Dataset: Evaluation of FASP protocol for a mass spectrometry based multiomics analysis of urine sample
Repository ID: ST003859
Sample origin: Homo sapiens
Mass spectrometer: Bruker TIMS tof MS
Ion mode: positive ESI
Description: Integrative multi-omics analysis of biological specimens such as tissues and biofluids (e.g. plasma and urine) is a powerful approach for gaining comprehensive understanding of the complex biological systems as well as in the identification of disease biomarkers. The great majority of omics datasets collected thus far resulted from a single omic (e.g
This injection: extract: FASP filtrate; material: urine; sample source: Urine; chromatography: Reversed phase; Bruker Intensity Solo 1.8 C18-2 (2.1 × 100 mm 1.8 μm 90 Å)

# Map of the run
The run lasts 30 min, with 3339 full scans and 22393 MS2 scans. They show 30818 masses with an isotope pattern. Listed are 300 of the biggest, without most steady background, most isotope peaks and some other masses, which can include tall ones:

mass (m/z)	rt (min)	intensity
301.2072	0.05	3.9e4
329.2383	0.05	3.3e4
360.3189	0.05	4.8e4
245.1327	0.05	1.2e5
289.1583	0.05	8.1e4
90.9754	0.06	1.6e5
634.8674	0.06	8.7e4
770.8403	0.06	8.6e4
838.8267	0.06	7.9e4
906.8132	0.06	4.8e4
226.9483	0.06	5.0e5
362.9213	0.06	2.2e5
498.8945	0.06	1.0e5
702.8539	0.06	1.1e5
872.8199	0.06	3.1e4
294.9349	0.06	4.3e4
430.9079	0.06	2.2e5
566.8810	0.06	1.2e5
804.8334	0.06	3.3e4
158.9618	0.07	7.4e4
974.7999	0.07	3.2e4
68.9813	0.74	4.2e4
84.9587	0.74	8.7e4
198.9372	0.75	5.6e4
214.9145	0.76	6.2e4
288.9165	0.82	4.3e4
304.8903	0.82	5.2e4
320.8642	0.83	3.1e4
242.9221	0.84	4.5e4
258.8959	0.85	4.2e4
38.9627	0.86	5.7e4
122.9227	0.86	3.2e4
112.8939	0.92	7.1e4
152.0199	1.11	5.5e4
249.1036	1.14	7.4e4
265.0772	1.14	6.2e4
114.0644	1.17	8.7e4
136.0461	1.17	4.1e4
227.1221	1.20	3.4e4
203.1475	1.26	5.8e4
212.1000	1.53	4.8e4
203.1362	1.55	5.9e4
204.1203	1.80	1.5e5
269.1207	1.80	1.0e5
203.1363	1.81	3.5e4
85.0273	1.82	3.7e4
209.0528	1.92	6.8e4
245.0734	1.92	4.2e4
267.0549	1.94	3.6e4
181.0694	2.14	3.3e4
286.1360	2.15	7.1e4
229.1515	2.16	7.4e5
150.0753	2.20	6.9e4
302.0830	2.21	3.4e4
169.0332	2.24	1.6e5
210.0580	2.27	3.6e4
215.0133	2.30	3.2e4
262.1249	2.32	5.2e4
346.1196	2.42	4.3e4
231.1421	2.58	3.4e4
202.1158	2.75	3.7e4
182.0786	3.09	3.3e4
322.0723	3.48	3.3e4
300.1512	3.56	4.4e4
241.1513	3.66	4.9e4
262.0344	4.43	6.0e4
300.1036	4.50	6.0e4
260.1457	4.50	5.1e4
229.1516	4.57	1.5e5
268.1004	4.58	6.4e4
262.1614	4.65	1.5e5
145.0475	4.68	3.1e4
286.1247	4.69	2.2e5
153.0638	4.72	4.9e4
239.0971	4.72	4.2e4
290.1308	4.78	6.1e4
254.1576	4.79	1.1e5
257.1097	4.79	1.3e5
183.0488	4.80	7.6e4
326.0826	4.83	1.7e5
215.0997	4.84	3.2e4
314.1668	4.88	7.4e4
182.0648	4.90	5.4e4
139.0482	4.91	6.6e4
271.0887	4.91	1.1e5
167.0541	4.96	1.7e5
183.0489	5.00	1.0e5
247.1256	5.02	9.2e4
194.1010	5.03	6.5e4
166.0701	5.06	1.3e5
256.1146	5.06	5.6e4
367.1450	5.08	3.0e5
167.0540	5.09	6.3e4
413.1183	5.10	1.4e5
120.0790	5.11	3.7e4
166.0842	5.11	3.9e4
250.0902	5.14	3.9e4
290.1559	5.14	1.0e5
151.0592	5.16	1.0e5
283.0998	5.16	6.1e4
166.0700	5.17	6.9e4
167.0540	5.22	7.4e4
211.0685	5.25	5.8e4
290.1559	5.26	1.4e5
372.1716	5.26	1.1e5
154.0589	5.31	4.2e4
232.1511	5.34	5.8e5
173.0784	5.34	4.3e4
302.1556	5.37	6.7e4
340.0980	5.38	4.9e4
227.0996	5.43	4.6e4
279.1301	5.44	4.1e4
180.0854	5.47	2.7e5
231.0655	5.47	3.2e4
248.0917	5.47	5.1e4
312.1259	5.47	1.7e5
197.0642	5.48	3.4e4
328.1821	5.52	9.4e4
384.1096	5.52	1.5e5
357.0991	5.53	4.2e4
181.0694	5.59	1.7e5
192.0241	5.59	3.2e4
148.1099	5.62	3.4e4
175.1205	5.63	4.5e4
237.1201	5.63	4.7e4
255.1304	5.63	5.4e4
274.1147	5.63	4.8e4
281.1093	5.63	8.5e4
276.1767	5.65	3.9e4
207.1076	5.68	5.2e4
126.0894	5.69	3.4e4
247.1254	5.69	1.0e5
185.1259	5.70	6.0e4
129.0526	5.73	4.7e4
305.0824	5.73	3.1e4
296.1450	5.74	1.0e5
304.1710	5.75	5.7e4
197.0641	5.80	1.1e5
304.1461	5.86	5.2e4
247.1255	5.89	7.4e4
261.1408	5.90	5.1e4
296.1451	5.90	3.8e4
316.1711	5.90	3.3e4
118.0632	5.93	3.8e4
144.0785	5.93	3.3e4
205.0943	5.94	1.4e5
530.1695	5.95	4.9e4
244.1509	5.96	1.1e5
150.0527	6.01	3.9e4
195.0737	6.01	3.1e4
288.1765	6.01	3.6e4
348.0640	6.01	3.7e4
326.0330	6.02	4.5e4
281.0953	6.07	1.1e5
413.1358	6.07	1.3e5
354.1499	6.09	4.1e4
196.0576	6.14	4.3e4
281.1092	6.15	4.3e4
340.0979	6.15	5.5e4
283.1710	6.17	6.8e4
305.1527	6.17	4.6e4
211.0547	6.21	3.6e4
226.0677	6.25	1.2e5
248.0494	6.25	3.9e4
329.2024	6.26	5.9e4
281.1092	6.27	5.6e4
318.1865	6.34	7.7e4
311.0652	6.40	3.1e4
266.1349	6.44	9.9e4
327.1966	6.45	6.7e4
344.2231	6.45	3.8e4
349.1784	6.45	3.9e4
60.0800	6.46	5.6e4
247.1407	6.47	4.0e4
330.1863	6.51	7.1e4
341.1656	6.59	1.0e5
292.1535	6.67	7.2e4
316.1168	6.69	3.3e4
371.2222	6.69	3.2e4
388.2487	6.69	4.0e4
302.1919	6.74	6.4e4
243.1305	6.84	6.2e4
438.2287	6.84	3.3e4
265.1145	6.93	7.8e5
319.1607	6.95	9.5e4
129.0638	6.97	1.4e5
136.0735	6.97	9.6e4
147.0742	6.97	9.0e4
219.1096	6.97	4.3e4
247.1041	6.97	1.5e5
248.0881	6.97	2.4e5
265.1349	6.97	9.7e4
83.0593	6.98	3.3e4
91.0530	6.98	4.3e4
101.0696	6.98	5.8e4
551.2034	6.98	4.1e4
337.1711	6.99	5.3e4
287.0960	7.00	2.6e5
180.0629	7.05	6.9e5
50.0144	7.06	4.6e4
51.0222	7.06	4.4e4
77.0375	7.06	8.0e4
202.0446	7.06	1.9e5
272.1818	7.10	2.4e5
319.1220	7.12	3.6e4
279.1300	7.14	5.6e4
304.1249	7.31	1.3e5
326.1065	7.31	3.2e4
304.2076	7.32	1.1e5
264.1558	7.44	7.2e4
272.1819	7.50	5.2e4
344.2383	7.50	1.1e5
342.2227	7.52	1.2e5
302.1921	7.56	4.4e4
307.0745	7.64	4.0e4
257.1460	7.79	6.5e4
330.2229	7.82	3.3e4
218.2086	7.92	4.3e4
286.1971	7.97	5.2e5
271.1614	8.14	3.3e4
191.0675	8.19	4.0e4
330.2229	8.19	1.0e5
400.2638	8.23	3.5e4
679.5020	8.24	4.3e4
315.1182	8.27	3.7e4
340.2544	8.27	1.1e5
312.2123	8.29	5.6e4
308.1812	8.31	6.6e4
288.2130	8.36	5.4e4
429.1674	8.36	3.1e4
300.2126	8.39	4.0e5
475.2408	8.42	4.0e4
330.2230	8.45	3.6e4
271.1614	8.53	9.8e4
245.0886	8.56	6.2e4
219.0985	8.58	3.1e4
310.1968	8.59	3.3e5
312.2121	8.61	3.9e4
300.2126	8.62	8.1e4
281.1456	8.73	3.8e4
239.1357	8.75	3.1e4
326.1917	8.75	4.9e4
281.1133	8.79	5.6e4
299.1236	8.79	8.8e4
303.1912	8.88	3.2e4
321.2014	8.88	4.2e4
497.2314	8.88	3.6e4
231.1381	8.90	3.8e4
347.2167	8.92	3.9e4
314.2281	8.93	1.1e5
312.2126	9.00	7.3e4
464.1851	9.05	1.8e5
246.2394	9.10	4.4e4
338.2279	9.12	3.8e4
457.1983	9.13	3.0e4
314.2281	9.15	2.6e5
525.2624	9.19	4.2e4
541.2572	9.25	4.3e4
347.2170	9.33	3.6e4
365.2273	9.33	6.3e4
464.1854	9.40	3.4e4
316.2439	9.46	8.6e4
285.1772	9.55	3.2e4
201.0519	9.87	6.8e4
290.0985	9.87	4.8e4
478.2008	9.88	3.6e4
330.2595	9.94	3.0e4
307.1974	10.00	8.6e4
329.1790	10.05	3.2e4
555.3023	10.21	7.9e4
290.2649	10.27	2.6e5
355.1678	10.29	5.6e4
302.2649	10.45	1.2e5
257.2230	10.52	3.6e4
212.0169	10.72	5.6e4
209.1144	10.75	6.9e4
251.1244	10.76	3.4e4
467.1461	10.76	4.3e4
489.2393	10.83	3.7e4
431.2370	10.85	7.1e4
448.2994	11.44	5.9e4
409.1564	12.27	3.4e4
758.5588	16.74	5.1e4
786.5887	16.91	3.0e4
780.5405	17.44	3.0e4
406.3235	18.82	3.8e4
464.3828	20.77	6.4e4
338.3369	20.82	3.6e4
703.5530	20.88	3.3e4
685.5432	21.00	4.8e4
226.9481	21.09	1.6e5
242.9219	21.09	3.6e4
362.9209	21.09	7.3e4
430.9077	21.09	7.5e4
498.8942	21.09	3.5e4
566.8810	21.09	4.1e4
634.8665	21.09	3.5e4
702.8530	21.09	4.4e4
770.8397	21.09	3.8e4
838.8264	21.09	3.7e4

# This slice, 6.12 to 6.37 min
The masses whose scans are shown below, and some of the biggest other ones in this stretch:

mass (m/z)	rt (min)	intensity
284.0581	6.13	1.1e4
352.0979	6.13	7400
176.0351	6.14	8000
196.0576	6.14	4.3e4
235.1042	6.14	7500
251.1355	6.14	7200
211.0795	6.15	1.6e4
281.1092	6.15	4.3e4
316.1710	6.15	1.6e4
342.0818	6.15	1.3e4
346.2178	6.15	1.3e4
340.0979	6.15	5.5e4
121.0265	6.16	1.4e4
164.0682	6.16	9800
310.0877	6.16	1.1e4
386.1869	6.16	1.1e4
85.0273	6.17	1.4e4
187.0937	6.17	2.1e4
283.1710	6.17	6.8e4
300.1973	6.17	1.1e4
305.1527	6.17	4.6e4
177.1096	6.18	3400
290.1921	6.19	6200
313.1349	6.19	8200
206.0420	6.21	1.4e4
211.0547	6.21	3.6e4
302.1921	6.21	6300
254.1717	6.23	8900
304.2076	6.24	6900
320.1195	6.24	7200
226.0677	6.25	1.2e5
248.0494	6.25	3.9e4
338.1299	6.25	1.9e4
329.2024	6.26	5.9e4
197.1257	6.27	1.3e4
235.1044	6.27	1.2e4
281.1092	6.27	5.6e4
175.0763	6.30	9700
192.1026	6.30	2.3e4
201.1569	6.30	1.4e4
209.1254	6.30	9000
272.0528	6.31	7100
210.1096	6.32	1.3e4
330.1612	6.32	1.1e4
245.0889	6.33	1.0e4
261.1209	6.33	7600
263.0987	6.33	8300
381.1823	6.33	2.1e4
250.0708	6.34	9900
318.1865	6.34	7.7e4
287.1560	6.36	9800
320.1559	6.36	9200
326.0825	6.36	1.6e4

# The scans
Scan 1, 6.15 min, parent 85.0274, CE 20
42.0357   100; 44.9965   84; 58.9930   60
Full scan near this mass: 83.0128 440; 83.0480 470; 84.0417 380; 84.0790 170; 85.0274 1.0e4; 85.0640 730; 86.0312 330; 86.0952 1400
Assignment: The ion is C4H5O2+. This scan alone may not settle the call. Much of the strong signal is not assigned to this ion.

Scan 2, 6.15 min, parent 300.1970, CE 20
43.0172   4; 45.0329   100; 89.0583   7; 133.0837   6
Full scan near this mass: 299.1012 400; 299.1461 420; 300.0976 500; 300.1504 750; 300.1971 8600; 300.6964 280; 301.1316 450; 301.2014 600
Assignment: Likely Hexaethylene glycol, OCCOCCOCCOCCOCCOCCO (C12H26O7, [M+NH4]+). (p = 0.88).
Annotated peaks:
43.0172 C2H3O+
45.0329 C2H5O+
89.0583 C4H9O2+ from *CCOCCO
133.0837 C6H13O3+ from *CCOCCOCCO
Structure candidates for C12H26O7 [M+NH4]+, most likely first:
Hexaethylene glycol, OCCOCCOCCOCCOCCOCCO 0.88
something else 0.12

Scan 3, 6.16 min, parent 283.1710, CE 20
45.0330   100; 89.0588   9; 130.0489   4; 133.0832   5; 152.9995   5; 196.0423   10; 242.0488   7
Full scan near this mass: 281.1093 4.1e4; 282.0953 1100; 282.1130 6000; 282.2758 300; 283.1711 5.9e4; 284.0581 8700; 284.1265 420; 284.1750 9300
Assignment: Comes out with scan 2, and together they fit one molecule, C12H26O7, as [M+NH4]+ there and [M+H]+ here. Likely Hexaethylene glycol, OCCOCCOCCOCCOCCOCCO (C12H26O7, [M+H]+). (p = 0.76). Class: Organooxygen compounds.
Annotated peaks:
45.0330 C2H5O+
89.0588 C4H9O2+ from *CCOCCO
Structure candidates for C12H26O7 [M+H]+, most likely first:
Hexaethylene glycol, OCCOCCOCCOCCOCCOCCO 0.76
something else 0.24

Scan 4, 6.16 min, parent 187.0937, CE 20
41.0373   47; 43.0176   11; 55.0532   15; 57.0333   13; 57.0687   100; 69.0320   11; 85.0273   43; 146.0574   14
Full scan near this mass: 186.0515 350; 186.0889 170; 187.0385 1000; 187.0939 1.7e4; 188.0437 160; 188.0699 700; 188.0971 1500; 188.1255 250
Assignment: Ion formula probably C9H15O4+. This scan alone may not settle the call. (p = 0.86).
Annotated peaks:
41.0373 C3H5+
43.0176 C2H3O+
55.0532 C4H7+
57.0333 C3H5O+
57.0687 C4H9+
69.0320 C4H5O+
85.0273 C4H5O2+

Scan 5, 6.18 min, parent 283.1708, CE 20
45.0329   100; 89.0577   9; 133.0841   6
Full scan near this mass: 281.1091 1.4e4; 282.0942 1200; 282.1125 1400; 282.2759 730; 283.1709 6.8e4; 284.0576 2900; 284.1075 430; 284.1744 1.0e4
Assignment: Appears at about the same time as scan 2, and the two masses fit one molecule, C12H26O7, as [M+NH4]+ there and [M+H]+ here. Likely Hexaethylene glycol, OCCOCCOCCOCCOCCOCCO (C12H26O7, [M+H]+). (p = 0.79).
Annotated peaks:
45.0329 C2H5O+
89.0577 C4H9O2+ from *CCOCCO
133.0841 C6H13O3+ from *CCOCCOCCO
Structure candidates for C12H26O7 [M+H]+, most likely first:
Hexaethylene glycol, OCCOCCOCCOCCOCCOCCO 0.79
something else 0.21

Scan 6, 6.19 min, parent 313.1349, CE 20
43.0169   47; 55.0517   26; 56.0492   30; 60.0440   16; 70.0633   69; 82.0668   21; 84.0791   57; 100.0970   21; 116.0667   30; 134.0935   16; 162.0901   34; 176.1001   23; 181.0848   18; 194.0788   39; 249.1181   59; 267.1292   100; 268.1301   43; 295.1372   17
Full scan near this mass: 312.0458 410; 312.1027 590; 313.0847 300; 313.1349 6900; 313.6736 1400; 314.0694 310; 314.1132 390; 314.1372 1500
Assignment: Precursor loses CH2O2 to 267.1292, CH2O2 + H2O to 249.1181. By mass alone: 84.0791 C5H10N+, 70.0633 C4H8N+, 60.0440 C2H6NO+, 56.0492 C3H6N+, 43.0169 C2H3O+. Commonly read as 84.0791 (lysine or pipecolate immonium), 70.0633 (proline immonium), though other structures fit. Formula: undetermined. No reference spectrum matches.

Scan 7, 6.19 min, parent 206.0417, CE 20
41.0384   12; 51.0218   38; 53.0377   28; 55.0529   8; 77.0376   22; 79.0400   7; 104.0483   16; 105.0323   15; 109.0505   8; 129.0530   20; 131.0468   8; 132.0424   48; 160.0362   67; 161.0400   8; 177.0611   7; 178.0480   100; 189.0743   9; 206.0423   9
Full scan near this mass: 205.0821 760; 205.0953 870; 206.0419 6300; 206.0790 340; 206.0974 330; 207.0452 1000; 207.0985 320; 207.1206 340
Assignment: Ion formula probably C10H8NO4+. (p = 0.69).
Annotated peaks:
51.0218 C4H3+
53.0377 C4H5+
77.0376 C6H5+
104.0483 C7H6N+
105.0323 C7H5O+
131.0468 C9H7O+ loss of CHNO3
132.0424 C8H6NO+ loss of C2H2O3
178.0480 C9H8NO3+ loss of CO
206.0423 C10H8NO4+ precursor
Structure candidates for C10H7NO4 [M+H]+, most likely first:
xanthurenic acid, O=C(O)c1cc(O)c2cccc(O)c2n1 0.21
6-hydroxykynurenic acid, O=C(O)c1cc(=O)c2cc(O)ccc2[nH]1 0.03
something else 0.76

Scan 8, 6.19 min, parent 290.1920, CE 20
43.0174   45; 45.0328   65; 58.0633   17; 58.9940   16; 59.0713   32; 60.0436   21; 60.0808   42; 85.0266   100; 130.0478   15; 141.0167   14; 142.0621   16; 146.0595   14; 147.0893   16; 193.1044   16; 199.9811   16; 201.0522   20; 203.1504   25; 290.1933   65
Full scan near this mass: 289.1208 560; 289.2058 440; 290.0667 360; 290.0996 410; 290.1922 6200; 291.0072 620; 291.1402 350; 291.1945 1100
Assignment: Ion formula probably C14H28NO5+. This scan alone may not settle the call. (p = 0.68).
Annotated peaks:
43.0174 C2H3O+
45.0328 C2H5O+
58.0633 C3H8N+
60.0436 C2H6NO+
60.0808 C3H10N+
85.0266 C4H5O2+
130.0478 C5H8NO3+
141.0167 C6H5O4+
146.0595 C9H8NO+
193.1044 C8H17O5+ loss of C6H11N
290.1933 C14H28NO5+ precursor

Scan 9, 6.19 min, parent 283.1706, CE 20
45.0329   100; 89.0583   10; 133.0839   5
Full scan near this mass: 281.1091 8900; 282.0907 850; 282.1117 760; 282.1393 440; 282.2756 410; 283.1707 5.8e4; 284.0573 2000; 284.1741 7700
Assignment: Comes out with scan 2, and together they fit one molecule, C12H26O7, as [M+NH4]+ there and [M+H]+ here. Likely Hexaethylene glycol, OCCOCCOCCOCCOCCOCCO (C12H26O7, [M+H]+). (p = 0.80).
Annotated peaks:
45.0329 C2H5O+
89.0583 C4H9O2+ from *CCOCCO
133.0839 C6H13O3+ from *CCOCCOCCO
Structure candidates for C12H26O7 [M+H]+, most likely first:
Hexaethylene glycol, OCCOCCOCCOCCOCCOCCO 0.80
something else 0.20

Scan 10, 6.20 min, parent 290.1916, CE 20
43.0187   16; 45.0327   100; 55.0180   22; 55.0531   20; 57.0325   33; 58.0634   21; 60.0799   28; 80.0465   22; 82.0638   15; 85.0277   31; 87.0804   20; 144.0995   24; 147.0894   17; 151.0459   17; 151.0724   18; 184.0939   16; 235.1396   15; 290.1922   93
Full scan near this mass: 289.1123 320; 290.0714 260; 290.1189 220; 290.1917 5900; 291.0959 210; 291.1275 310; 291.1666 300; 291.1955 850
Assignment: Ion formula probably C14H28NO5+. This scan alone may not settle the call. (p = 0.68).
Annotated peaks:
43.0187 C2H3O+
45.0327 C2H5O+
55.0180 C3H3O+
55.0531 C4H7+
57.0325 C3H5O+
58.0634 C3H8N+
60.0799 C3H10N+
82.0638 C5H8N+
85.0277 C4H5O2+
87.0804 C5H11O+
144.0995 C7H14NO2+
290.1922 C14H28NO5+ precursor

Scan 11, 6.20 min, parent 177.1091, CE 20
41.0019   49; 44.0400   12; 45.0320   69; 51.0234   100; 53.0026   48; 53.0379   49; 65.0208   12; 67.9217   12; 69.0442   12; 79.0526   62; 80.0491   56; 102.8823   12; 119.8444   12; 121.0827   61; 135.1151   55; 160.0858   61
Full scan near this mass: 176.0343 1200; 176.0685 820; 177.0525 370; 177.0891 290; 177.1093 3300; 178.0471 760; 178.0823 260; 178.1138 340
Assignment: Ion formula probably C8H17O4+. May be an in-source fragment. (p = 0.90).
Annotated peaks:
41.0019 C2HO+
45.0320 C2H5O+
51.0234 C4H3+
53.0026 C3HO+
53.0379 C4H5+
79.0526 C6H7+

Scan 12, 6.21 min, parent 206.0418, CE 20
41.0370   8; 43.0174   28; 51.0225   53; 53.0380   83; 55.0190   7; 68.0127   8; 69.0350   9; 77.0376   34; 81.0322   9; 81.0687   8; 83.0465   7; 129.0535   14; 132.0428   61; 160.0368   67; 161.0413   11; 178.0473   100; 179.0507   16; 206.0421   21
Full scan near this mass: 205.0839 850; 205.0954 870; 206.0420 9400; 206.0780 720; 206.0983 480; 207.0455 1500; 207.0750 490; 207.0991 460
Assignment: C10H8NO4+; most likely C10H7NO4 as [M+H]+. No structure assigned. (p = 0.92).
Annotated peaks:
43.0174 C2H3O+
51.0225 C4H3+
53.0380 C4H5+
55.0190 C3H3O+
68.0127 C3H2NO+
69.0350 C4H5O+
77.0376 C6H5+
81.0322 C5H5O+
132.0428 C8H6NO+ loss of C2H2O3
160.0368 C9H6NO2+ loss of CH2O2
178.0473 C9H8NO3+ loss of CO
206.0421 C10H8NO4+ precursor
Structure candidates for C10H7NO4 [M+H]+, most likely first:
xanthurenic acid, O=C(O)c1cc(O)c2cccc(O)c2n1 0.12
something else 0.88

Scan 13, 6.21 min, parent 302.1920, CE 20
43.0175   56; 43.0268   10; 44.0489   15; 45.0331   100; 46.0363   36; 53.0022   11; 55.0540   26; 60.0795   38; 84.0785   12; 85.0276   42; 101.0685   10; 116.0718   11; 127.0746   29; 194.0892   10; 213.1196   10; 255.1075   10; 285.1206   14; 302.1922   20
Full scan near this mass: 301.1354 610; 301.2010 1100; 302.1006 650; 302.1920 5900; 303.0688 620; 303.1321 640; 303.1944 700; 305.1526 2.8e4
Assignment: Ion formula probably C15H28NO5+. This scan alone may not settle the call. (p = 0.78).
Annotated peaks:
43.0175 C2H3O+
44.0489 C2H6N+
45.0331 C2H5O+
53.0022 C3HO+
55.0540 C4H7+
60.0795 C3H10N+
84.0785 C5H10N+
85.0276 C4H5O2+
116.0718 C5H10NO2+
127.0746 C7H11O2+
302.1922 C15H28NO5+ precursor

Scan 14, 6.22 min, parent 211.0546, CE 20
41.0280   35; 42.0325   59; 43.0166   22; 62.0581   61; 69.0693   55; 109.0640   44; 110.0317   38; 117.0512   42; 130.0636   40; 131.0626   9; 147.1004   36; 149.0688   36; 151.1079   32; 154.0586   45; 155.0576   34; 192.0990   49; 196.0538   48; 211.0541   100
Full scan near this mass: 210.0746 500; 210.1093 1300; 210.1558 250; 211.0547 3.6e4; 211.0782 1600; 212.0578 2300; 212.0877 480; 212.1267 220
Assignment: By mass alone: 69.0693 C5H9+, 43.0166 C2H3O+, 42.0325 C2H4N+. Tentative formulas, best first: C5H11N2O7+, score 0.08. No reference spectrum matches.

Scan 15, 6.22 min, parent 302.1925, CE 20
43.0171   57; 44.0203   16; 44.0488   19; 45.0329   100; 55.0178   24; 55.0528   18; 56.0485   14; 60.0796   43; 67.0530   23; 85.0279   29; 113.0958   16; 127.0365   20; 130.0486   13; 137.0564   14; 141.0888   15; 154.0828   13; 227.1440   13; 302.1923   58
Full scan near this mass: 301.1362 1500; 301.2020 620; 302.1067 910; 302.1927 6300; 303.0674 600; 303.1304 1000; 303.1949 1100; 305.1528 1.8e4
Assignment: Ion formula probably C15H28NO5+. This scan alone may not settle the call. (p = 0.80).
Annotated peaks:
43.0171 C2H3O+
44.0488 C2H6N+
45.0329 C2H5O+
55.0178 C3H3O+
55.0528 C4H7+
56.0485 C3H6N+
60.0796 C3H10N+
67.0530 C5H7+
85.0279 C4H5O2+
113.0958 C7H13O+
127.0365 C6H7O3+
130.0486 C5H8NO3+
141.0888 C8H13O2+
302.1923 C15H28NO5+ precursor

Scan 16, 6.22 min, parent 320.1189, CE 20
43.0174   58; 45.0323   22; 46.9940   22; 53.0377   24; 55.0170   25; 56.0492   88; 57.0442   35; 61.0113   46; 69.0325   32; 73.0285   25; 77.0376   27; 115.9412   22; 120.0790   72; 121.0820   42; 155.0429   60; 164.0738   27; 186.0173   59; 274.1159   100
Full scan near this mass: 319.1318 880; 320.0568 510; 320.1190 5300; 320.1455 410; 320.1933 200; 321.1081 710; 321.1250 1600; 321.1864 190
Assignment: Ion formula probably C15H18N3O5+. This scan alone may not settle the call. (p = 0.76).
Annotated peaks:
43.0174 C2H3O+
45.0323 C2H5O+
53.0377 C4H5+
55.0170 C3H3O+
56.0492 C3H6N+
57.0442 C2H5N2+
69.0325 C4H5O+
73.0285 C3H5O2+
77.0376 C6H5+
120.0790 C8H10N+
155.0429 C6H7N2O3+
274.1159 C14H16N3O3+ loss of CH2O2

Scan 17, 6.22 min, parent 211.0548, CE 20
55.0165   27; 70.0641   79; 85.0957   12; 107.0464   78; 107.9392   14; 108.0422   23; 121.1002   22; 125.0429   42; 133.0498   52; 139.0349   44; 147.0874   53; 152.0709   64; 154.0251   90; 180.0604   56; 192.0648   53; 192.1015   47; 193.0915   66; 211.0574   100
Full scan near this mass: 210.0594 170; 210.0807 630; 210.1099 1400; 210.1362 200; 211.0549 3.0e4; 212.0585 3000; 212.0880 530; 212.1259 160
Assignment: By mass alone: 70.0641 C4H8N+, 55.0165 C3H3O+. Commonly read as 70.0641 (proline immonium), though other structures fit. Formula: undetermined. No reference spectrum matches.

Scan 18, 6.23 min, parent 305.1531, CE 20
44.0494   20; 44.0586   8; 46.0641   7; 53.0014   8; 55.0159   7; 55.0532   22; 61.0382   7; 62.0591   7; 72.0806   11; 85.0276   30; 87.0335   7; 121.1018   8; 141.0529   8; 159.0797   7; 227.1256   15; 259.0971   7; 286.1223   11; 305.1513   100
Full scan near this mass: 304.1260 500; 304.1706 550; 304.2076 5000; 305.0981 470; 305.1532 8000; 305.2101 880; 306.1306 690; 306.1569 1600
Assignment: Elutes with scan 2, and the two masses fit one molecule, C12H26O7, as [M+NH4]+ there and [M+Na]+ here. From this scan alone: By mass alone: 121.1018 C9H13+, 72.0806 C4H10N+, 62.0591 C2H8NO+, 55.0532 C4H7+, 55.0159 C3H3O+, 46.0641 C2H8N+, 44.0494 C2H6N+. Formula: undetermined. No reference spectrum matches.

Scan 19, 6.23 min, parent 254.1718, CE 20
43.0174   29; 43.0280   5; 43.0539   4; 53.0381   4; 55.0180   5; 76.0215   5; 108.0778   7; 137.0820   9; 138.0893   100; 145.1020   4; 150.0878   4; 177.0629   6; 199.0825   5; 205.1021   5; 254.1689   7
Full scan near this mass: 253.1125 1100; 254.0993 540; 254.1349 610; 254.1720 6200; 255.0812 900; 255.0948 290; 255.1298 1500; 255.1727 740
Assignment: Ion formula probably C14H24NO3+. This scan alone may not settle the call. (p = 0.79).
Annotated peaks:
43.0174 C2H3O+
43.0539 C3H7+
53.0381 C4H5+
55.0180 C3H3O+
138.0893 C8H12NO+
145.1020 C11H13+

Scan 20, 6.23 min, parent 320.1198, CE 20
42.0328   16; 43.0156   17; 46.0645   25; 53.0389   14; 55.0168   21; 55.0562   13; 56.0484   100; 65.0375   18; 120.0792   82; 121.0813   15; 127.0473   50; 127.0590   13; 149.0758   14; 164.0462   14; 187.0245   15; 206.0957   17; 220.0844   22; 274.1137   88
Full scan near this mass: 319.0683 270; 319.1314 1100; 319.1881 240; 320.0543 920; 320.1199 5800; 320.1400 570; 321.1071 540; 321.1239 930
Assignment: Ion formula probably C15H18N3O5+. This scan alone may not settle the call. (p = 0.79).
Annotated peaks:
42.0328 C2H4N+
46.0645 C2H8N+
53.0389 C4H5+
55.0168 C3H3O+
56.0484 C3H6N+
65.0375 C5H5+
120.0792 C8H10N+
220.0844 C14H10N3+

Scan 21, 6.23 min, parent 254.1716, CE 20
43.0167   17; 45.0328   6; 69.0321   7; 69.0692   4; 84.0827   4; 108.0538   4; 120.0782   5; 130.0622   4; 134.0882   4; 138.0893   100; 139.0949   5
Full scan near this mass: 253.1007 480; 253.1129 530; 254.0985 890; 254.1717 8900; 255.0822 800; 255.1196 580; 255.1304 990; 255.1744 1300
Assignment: Ion formula probably C14H24NO3+. This scan alone may not settle the call. (p = 0.78).
Annotated peaks:
43.0167 C2H3O+
45.0328 C2H5O+
69.0321 C4H5O+
69.0692 C5H9+
138.0893 C8H12NO+

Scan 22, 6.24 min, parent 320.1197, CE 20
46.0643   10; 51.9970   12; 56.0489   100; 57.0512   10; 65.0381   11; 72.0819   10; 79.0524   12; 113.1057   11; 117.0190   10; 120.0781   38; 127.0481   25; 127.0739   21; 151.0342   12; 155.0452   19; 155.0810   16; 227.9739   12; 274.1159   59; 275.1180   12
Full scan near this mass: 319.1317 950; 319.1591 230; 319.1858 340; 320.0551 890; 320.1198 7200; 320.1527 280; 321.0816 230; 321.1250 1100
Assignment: Ion formula probably C15H18N3O5+. This scan alone may not settle the call. (p = 0.66).
Annotated peaks:
46.0643 C2H8N+
56.0489 C3H6N+
65.0381 C5H5+
72.0819 C4H10N+
79.0524 C6H7+
113.1057 C6H13N2+
117.0190 C4H5O4+
127.0481 C5H7N2O2+
127.0739 C7H11O2+
151.0342 C3H7N2O5+
155.0452 C6H7N2O3+
155.0810 C7H11N2O2+
274.1159 C14H16N3O3+ loss of CH2O2

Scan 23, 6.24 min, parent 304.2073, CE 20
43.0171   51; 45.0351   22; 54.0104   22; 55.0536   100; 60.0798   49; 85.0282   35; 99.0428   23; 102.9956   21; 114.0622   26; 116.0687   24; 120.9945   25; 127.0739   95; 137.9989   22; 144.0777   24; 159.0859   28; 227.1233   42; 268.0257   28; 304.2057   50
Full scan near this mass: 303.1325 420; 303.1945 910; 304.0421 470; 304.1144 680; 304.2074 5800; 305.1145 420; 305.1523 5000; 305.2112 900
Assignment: By mass alone: 116.0687 C5H10NO2+, 60.0798 C3H10N+, 55.0536 C4H7+, 45.0351 C2H5O+, 43.0171 C2H3O+. Tentative formulas, best first: C15H30NO5+, score 0.15. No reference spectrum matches.

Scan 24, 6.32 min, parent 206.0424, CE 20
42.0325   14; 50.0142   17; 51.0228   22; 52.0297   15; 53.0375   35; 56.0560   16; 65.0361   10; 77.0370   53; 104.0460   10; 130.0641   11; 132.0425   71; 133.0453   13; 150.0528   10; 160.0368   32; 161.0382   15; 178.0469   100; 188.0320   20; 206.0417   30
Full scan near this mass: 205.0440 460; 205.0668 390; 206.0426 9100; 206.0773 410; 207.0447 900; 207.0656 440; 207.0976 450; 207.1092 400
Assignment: Ion formula probably C10H8NO4+. (p = 0.87).
Annotated peaks:
42.0325 C2H4N+
51.0228 C4H3+
53.0375 C4H5+
77.0370 C6H5+
132.0425 C8H6NO+ loss of C2H2O3
150.0528 C8H8NO2+ loss of C2O2
160.0368 C9H6NO2+ loss of CH2O2
178.0469 C9H8NO3+ loss of CO
188.0320 C10H6NO3+ loss of H2O
206.0417 C10H8NO4+ precursor

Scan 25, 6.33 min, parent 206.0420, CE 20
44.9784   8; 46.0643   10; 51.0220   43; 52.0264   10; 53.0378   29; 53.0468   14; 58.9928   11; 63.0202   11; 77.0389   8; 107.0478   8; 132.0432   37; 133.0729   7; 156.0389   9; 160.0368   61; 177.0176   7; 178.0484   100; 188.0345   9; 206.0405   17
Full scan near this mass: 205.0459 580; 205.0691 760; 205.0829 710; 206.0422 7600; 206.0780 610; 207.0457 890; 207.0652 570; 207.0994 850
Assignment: The ion is C10H8NO4+. (p = 0.91).
Annotated peaks:
51.0220 C4H3+
53.0378 C4H5+
77.0389 C6H5+
107.0478 C7H7O+ loss of C3HNO3
132.0432 C8H6NO+ loss of C2H2O3
160.0368 C9H6NO2+ loss of CH2O2
177.0176 C9H5O4+ loss of CH3N
178.0484 C9H8NO3+ loss of CO
188.0345 C10H6NO3+ loss of H2O
Structure candidates for C10H7NO4 [M+H]+, most likely first:
xanthurenic acid, O=C(O)c1cc(O)c2cccc(O)c2n1 0.25
6-hydroxykynurenic acid, O=C(O)c1cc(=O)c2cc(O)ccc2[nH]1 0.07
something else 0.68

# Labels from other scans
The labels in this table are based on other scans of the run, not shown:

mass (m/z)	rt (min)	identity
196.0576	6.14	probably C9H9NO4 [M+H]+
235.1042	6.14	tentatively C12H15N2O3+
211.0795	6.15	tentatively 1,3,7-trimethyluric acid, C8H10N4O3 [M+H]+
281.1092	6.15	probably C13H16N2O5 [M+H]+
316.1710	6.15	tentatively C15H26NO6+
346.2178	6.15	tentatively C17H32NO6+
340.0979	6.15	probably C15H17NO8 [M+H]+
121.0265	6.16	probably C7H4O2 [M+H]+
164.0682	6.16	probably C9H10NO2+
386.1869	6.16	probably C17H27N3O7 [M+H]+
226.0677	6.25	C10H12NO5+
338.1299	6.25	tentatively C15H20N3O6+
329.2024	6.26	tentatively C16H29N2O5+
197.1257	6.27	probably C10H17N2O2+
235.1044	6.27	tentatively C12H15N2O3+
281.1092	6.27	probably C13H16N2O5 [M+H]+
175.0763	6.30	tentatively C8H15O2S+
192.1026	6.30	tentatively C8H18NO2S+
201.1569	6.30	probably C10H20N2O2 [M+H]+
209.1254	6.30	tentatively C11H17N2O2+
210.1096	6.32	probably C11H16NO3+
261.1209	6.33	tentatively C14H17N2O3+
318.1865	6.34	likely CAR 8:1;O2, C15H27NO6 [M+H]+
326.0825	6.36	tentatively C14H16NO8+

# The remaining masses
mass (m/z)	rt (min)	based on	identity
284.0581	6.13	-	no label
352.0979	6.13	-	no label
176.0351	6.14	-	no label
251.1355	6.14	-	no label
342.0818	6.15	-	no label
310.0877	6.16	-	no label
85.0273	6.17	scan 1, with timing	C4H5O2+, probably an in-source fragment of the molecule that gives 187.0937 (tentatively C9H15O4+)
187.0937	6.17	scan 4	tentatively C9H15O4+
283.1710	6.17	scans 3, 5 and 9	likely Hexaethylene glycol, C12H26O7 [M+H]+, usually a lab contaminant
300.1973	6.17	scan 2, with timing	probably [M+NH4]+ of the molecule that gives 283.1710 (likely Hexaethylene glycol), usually a lab contaminant
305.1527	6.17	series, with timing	probably [M+Na]+ of the molecule that gives 283.1710 (likely Hexaethylene glycol), usually a lab contaminant
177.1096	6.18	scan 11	tentatively C8H17O4+
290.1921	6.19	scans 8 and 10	tentatively C14H28NO5+
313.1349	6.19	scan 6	no label
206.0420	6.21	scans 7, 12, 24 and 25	probably C10H7NO4 [M+H]+
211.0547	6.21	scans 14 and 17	no label
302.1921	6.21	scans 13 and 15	tentatively C15H28NO5+
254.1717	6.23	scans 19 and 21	tentatively C14H24NO3+
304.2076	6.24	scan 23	no label
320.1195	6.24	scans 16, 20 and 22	tentatively C15H18N3O5+
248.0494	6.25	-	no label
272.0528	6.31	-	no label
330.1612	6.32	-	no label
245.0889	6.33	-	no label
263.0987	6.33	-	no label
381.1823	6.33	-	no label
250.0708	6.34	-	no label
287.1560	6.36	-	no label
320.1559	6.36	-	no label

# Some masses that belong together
- At 6.17 min, 3 masses probably come from one molecule, likely Hexaethylene glycol (C12H26O7), usually a lab contaminant: 283.1710 [M+H]+, 305.1527 [M+Na]+ and 300.1973 [M+NH4]+.